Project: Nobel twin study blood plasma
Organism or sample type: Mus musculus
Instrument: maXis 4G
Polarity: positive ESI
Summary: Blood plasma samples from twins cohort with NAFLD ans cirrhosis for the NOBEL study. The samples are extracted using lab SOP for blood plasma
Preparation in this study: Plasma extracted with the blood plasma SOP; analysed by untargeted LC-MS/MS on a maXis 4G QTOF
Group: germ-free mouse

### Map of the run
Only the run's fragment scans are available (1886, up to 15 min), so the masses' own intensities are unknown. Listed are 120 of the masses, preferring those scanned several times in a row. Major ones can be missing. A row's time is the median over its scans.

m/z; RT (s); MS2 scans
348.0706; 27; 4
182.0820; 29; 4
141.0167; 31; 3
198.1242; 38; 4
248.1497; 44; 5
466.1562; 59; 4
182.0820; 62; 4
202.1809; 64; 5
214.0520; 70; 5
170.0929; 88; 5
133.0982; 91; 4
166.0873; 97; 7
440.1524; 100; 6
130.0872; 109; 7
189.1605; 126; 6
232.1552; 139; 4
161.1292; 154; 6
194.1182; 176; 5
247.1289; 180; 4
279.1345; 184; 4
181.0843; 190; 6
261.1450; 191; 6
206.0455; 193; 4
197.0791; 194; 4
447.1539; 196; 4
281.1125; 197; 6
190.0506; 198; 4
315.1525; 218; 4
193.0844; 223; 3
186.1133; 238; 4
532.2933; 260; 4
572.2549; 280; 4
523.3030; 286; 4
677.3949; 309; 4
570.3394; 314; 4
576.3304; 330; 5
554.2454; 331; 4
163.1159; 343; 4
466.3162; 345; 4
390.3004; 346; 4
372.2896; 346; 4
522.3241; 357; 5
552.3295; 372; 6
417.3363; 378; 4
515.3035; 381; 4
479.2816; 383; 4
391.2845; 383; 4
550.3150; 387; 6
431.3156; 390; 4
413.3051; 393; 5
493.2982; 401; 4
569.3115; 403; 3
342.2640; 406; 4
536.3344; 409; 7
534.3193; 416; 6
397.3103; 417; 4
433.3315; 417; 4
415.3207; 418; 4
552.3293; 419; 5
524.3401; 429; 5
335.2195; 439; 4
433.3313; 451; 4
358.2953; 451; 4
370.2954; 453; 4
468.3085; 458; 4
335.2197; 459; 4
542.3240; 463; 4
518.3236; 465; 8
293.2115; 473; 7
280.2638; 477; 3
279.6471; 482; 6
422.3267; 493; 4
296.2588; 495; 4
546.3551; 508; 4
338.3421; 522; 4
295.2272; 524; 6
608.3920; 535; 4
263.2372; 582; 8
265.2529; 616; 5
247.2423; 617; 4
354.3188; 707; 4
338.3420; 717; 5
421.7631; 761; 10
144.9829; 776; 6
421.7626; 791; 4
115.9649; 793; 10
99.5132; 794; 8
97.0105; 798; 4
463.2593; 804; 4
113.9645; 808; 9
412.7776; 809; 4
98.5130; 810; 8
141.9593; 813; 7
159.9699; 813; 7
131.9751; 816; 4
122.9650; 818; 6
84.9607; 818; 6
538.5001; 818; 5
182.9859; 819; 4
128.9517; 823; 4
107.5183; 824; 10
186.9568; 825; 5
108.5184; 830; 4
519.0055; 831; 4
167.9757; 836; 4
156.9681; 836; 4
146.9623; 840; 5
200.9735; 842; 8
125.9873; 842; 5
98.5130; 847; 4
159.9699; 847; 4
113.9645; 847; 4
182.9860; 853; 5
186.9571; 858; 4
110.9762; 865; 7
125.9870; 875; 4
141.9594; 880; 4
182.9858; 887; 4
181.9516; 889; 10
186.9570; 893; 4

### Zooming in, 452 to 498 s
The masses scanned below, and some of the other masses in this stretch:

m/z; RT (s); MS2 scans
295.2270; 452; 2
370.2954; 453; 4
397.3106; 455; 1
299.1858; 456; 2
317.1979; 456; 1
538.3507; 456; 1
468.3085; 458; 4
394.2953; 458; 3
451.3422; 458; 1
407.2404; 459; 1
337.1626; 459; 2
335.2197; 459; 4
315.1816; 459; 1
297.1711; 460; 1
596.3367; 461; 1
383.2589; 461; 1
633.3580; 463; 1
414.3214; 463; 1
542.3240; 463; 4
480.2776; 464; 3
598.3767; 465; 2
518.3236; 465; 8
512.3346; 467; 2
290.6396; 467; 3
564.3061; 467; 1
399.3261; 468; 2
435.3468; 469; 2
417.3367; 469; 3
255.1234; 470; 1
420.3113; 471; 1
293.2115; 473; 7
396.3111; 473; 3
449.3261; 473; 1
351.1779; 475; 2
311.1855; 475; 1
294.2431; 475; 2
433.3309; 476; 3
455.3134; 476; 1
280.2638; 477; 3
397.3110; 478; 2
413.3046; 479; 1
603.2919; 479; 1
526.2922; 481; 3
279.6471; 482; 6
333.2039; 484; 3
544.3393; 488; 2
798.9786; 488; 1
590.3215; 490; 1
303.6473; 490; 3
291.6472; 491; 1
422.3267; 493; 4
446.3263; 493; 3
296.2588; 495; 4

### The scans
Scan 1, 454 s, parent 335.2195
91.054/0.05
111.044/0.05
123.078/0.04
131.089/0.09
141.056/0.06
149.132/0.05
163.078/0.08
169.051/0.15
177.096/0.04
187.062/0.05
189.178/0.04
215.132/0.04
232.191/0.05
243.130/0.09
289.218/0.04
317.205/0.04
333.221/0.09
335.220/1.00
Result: Ion formula probably C18H32NaO4+.

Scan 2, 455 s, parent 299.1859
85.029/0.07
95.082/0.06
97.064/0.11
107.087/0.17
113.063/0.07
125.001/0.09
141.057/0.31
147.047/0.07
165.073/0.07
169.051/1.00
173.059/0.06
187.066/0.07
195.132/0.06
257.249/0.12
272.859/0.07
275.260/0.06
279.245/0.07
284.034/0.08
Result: Ion formula probably C16H27O5+. Estimated probability 0.84.
Candidates for C16H26O5 [M+H]+, with the chance of each:
- Artemether, COC1OC2OC3(C)CCC4C(C)CCC(C1C)C24OO3: 0.10
- dibutyl 7-oxabicyclo[2.2.1]heptane-2,3-dicarboxylate, CCCCOC(=O)C1C2CCC(O2)C1C(=O)OCCCC: 0.06
- other: 0.84
Peak assignments:
- 85.029 C4H5O2+
- 169.051 C8H9O4+ (loss of C8H18O)

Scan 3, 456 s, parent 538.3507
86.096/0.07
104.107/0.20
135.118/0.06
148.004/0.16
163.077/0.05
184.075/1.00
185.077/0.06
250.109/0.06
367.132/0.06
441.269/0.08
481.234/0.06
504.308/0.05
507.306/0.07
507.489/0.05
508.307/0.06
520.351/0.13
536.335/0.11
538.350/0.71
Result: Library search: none. No formula scored well. Low-mass fragments fit 135.118 C10H15+, 104.107 C5H14NO+.

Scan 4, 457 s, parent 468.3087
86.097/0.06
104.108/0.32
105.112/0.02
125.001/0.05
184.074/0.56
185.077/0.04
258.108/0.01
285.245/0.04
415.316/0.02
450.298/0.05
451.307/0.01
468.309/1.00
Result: Lipid: LPC 14:0 (C22H46NO7P, [M+H]+).
Peak assignments:
- 86.097 C5H12N+
- 104.108 C5H14NO+
- 125.001 C2H6O4P+
- 184.074 C5H15NO4P+
- 285.245 C17H33O3+ (loss of C5H14NO4P)
- 468.309 C22H47NO7P+ precursor

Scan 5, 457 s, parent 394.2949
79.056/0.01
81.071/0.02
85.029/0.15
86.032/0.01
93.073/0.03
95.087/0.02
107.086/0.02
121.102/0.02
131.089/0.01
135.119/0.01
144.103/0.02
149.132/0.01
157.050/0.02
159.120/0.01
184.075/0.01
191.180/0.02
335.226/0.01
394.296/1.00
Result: Level 3: CAR 16:3 | C23H39NO4 | [M+H]+.
Peak assignments:
- 81.071 C6H9+
- 85.029 C4H5O2+
- 95.087 C7H11+
- 107.086 C8H11+
- 121.102 C9H13+
- 144.103 C7H14NO2+
- 157.050 C7H9O4+
- 191.180 C14H23+
- 394.296 C23H40NO4+ precursor

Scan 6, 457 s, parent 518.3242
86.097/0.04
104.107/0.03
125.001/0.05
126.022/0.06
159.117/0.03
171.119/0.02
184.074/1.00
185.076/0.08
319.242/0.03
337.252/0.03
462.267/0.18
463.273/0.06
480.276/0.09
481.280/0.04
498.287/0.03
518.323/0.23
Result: Fragments are those of a lysophosphatidylcholine. Mass fits LPC 18:3, C26H48NO7P, as [M+H]+.
Peak assignments:
- 125.001 C2H6O4P+
- 184.074 C5H15NO4P+
- 462.267 C22H41NO7P+ (loss of C4H8)
- 518.323 C26H49NO7P+ precursor

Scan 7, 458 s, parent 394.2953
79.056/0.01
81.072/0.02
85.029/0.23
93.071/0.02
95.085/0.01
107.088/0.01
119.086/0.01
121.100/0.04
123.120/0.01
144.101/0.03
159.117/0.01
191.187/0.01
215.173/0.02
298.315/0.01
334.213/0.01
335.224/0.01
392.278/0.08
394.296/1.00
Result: acylcarnitine; CAR 16:3; C23H39NO4; [M+H]+.
Peak assignments:
- 85.029 C4H5O2+
- 119.086 C9H11+
- 159.117 C12H15+
- 335.224 C20H31O4+ (loss of C3H9N)
- 394.296 C23H40NO4+ precursor

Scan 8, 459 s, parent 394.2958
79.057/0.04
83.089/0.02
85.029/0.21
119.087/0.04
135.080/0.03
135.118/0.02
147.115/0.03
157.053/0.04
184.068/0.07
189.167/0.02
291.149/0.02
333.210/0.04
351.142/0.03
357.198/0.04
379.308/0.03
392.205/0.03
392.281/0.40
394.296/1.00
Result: Ion formula probably C23H40NO4+.

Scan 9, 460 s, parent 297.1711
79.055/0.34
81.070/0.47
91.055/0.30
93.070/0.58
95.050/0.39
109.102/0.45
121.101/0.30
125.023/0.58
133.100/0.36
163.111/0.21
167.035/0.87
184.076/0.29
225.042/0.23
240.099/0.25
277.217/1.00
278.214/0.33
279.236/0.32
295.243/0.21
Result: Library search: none. No formula scored well. Low-mass fragments fit 109.102 C8H13+, 95.050 C6H7O+, 93.070 C7H9+, 91.055 C7H7+, 81.070 C6H9+, 79.055 C6H7+.

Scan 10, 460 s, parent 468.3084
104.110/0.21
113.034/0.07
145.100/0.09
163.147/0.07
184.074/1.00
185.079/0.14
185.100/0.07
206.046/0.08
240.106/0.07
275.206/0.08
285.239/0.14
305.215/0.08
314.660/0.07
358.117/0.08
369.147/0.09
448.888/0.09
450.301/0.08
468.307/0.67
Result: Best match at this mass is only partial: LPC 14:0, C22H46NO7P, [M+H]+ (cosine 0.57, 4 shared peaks). No formula scored well.

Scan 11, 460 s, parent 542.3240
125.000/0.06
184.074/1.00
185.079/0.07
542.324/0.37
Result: The ion is C28H49NO7P+. Estimated probability 1.00.
Peak assignments:
- 125.000 C2H6O4P+
- 184.074 C5H15NO4P+
- 542.324 C28H49NO7P+ precursor

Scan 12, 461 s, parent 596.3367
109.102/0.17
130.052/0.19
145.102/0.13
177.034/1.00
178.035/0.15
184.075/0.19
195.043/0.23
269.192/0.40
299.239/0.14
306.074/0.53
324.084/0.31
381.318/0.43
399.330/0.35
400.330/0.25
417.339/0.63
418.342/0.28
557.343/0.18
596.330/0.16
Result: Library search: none. Candidate ion formulas, none certain: C30H50N3O7S+, score 0.10. Low-mass fragments fit 145.102 C11H13+, 109.102 C8H13+.

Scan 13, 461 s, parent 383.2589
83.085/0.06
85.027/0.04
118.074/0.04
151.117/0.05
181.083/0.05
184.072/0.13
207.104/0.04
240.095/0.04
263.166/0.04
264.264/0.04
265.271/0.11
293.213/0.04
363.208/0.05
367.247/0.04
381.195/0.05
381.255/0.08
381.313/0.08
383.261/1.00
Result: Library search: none. No formula scored well. Low-mass fragments fit 83.085 C6H11+.

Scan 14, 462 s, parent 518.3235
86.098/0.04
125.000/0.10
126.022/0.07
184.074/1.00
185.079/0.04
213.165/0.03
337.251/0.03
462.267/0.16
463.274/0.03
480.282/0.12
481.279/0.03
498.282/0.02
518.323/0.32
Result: Tentatively the lipid LPC 18:3 (C26H48NO7P, [M+H]+). A better scan would help confirm this. Estimated probability 0.54.
Peak assignments:
- 125.000 C2H6O4P+
- 184.074 C5H15NO4P+
- 518.323 C26H49NO7P+ precursor

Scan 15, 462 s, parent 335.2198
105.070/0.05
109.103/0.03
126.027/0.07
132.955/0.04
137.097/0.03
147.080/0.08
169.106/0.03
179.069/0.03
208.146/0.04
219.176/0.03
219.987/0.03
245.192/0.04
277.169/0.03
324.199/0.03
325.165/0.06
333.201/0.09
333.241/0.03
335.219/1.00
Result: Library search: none. No formula scored well. Low-mass fragments fit 105.070 C8H9+.

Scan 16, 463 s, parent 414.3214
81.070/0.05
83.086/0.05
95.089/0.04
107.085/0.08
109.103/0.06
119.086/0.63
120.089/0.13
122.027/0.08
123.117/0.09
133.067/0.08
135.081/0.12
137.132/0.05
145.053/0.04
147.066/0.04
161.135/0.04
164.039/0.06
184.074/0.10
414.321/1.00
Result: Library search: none. Candidate ion formulas, none certain: C23H44NO5+, score 0.52. Under C23H44NO5+: fragments: 147.066 C6H11O4+, 137.132 C10H17+, 135.081 C9H11O+, 123.117 C9H15+, 119.086 C9H11+, 107.085 C8H11+, 83.086 C6H11+, 81.070 C6H9+.

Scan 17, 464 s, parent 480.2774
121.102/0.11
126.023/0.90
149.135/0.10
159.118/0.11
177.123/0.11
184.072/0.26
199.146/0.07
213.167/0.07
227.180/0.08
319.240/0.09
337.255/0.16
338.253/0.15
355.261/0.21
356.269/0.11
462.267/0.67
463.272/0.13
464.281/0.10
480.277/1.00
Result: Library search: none. No formula scored well. Low-mass fragments fit 159.118 C12H15+, 121.102 C9H13+.

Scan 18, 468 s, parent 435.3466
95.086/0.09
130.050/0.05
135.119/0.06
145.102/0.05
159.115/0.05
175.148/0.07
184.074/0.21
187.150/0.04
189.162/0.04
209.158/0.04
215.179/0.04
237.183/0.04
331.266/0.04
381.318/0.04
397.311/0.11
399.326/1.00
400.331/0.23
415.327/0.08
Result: Ion C27H47O4+, likely [M+H]+ of C27H46O4; structure open. Estimated probability 0.82.
Candidates for C27H46O4 [M+H]+, with the chance of each:
- 3beta,7beta-Dihydroxy-5beta-cholestan-26-oic acid, CC(CCCC(C)C1CCC2C3C(O)CC4CC(O)CCC4(C)C3CCC12C)C(=O)O: 0.22
- other: 0.78
Peak assignments:
- 95.086 C7H11+
- 145.102 C11H13+
- 187.150 C14H19+
- 331.266 C22H35O2+ (loss of C5H12O2)
- 381.318 C27H41O+ (loss of 3 H2O)
- 399.326 C27H43O2+ (loss of 2 H2O)

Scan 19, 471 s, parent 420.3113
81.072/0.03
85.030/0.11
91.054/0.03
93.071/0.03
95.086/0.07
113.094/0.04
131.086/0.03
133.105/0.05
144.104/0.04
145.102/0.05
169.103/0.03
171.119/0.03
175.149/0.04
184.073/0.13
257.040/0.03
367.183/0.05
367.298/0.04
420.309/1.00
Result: Lipid: CAR 18:4 (C25H41NO4, [M+H]+).
Peak assignments:
- 91.054 C7H7+
- 93.071 C7H9+
- 95.086 C7H11+
- 131.086 C10H11+
- 145.102 C11H13+
- 175.149 C13H19+

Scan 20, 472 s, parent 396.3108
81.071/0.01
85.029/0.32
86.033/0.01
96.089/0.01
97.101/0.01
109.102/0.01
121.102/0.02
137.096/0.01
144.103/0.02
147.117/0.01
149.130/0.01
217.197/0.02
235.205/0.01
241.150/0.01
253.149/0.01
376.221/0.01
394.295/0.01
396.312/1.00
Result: The ion is C23H42NO4+. Estimated probability 1.00. Class: Fatty Acyls.
Peak assignments:
- 81.071 C6H9+
- 85.029 C4H5O2+
- 121.102 C9H13+
- 144.103 C7H14NO2+
- 217.197 C16H25+ (loss of C7H17NO4)
- 396.312 C23H42NO4+ precursor

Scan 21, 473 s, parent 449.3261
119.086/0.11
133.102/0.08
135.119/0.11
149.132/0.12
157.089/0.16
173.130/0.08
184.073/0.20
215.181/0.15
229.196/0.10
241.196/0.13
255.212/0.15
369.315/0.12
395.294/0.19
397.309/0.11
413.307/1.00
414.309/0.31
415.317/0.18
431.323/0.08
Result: The ion is C27H45O5+. Estimated probability 0.99. Class: Steroids and steroid derivatives.
Peak assignments:
- 119.086 C9H11+
- 133.102 C10H13+
- 215.181 C16H23+
- 229.196 C17H25+
- 241.196 C18H25+
- 255.212 C19H27+ (loss of C8H18O5)
- 413.307 C27H41O3+ (loss of 2 H2O)

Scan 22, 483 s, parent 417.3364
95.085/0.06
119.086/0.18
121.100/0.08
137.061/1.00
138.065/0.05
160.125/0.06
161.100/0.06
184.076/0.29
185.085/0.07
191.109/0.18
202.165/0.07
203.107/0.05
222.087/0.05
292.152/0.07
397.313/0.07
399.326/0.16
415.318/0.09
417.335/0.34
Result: The ion is C27H45O3+. Estimated probability 0.97.
Peak assignments:
- 95.085 C7H11+
- 119.086 C9H11+
- 137.061 C8H9O2+
- 191.109 C12H15O2+
- 203.107 C13H15O2+
- 399.326 C27H43O2+ (loss of H2O)
- 417.335 C27H45O3+ precursor

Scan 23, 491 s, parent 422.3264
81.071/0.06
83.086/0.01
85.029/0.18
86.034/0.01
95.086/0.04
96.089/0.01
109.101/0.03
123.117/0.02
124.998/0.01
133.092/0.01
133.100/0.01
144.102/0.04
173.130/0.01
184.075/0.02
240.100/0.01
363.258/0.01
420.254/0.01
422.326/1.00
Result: [M+H]+ of CAR 18:3, C25H43NO4 (rule-based lipid annotation).
Peak assignments:
- 81.071 C6H9+
- 85.029 C4H5O2+
- 95.086 C7H11+
- 109.101 C8H13+
- 123.117 C9H15+
- 144.102 C7H14NO2+
- 422.326 C25H44NO4+ precursor

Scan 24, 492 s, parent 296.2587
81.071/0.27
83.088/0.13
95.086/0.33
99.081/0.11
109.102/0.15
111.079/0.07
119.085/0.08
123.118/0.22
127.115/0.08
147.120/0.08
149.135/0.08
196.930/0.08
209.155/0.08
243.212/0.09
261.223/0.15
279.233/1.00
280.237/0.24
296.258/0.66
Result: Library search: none. Candidate ion formulas, none certain: C18H34NO2+, score 0.89. Under C18H34NO2+: assigned product ions: 279.233 C18H31O2+, 261.223 C18H29O+, 243.212 C18H27+, 209.155 C13H21O2+, 123.118 C9H15+, 119.085 C9H11+, 109.102 C8H13+, 99.081 C6H11O+, 95.086 C7H11+, 81.071 C6H9+. Losses from the precursor: H2O + NH3 to 261.223.

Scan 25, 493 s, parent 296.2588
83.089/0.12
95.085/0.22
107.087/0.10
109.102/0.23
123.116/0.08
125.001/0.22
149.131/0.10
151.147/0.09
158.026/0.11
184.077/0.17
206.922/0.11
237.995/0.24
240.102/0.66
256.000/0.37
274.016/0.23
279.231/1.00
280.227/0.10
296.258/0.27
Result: Ion formula probably C18H34NO2+. Much of the strong signal is not assigned to this ion.

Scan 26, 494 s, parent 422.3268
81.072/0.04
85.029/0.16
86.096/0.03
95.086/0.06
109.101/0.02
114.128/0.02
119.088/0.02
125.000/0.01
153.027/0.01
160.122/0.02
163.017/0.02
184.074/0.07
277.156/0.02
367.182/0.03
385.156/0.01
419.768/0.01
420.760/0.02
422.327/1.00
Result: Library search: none. No formula scored well. Low-mass fragments fit 114.128 C7H16N+, 95.086 C7H11+, 86.096 C5H12N+, 85.029 C4H5O2+.

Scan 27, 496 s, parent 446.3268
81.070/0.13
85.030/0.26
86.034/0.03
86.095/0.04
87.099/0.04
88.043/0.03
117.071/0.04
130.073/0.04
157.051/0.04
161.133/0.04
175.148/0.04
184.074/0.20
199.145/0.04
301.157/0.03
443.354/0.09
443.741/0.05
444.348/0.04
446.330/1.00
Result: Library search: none. No formula scored well. Low-mass fragments fit 161.133 C12H17+, 117.071 C9H9+, 85.030 C4H5O2+, 81.070 C6H9+.

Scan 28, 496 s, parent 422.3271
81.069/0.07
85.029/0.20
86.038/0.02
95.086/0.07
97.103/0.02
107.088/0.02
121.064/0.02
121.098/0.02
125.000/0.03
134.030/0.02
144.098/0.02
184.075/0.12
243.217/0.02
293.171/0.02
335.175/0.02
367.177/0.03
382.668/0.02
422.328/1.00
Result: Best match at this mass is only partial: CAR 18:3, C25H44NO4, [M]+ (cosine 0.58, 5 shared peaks). Candidate ion formulas, none certain: C25H44NO4+, score 0.16. Low-mass fragments fit 95.086 C7H11+, 85.029 C4H5O2+.

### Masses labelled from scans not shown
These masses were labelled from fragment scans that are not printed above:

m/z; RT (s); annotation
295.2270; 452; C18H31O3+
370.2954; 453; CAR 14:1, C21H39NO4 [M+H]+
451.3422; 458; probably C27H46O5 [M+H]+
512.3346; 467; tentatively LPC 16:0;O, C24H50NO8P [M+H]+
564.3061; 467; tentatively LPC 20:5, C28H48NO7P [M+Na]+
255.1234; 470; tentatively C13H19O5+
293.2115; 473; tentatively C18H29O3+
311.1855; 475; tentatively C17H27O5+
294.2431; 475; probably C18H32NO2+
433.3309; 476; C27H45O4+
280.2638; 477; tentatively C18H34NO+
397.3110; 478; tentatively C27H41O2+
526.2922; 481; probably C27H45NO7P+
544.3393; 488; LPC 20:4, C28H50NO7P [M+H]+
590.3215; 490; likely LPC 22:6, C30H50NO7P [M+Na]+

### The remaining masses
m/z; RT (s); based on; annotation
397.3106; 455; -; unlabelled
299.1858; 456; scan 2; tentatively C16H27O5+
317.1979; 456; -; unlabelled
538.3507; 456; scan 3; unlabelled
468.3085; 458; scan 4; LPC 14:0, C22H46NO7P [M+H]+
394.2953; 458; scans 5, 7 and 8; CAR 16:3, C23H39NO4 [M+H]+
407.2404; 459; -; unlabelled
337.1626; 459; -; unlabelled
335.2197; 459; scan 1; tentatively C18H32NaO4+
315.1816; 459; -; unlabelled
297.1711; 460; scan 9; unlabelled
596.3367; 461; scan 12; unlabelled
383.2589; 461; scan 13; unlabelled
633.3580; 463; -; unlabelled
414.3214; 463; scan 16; unlabelled
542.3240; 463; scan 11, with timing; probably [M+H]+ of the molecule that gives 564.3061 (tentatively LPC 20:5)
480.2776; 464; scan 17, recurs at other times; unlabelled (perhaps background, or a peak's tail)
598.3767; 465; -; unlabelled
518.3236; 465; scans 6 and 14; LPC 18:3, C26H48NO7P [M+H]+
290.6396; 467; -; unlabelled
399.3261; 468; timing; probably [M+H-2H2O]+ of the molecule that gives 435.3468 (C27H46O4)
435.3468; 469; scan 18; probably C27H46O4 [M+H]+
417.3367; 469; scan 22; C27H45O3+
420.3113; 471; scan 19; CAR 18:4, C25H41NO4 [M+H]+
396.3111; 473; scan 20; C23H42NO4+
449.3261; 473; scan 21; C27H45O5+
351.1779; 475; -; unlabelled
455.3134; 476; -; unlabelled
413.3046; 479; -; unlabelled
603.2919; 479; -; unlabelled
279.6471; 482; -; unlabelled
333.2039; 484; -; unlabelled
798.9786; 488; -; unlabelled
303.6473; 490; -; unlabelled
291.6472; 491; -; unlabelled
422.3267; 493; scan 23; CAR 18:3, C25H43NO4 [M+H]+
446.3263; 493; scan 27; unlabelled
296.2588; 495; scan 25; tentatively C18H34NO2+ (the spectrum may be mixed)

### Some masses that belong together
- At 467 s, 2 masses probably come from one molecule, tentatively LPC 20:5 (C28H48NO7P): 564.3061 [M+Na]+ and 542.3240 [M+H]+.
- At 469 s, 2 masses probably come from one molecule, C27H46O4: 435.3468 [M+H]+ and 399.3261 [M+H-2H2O]+.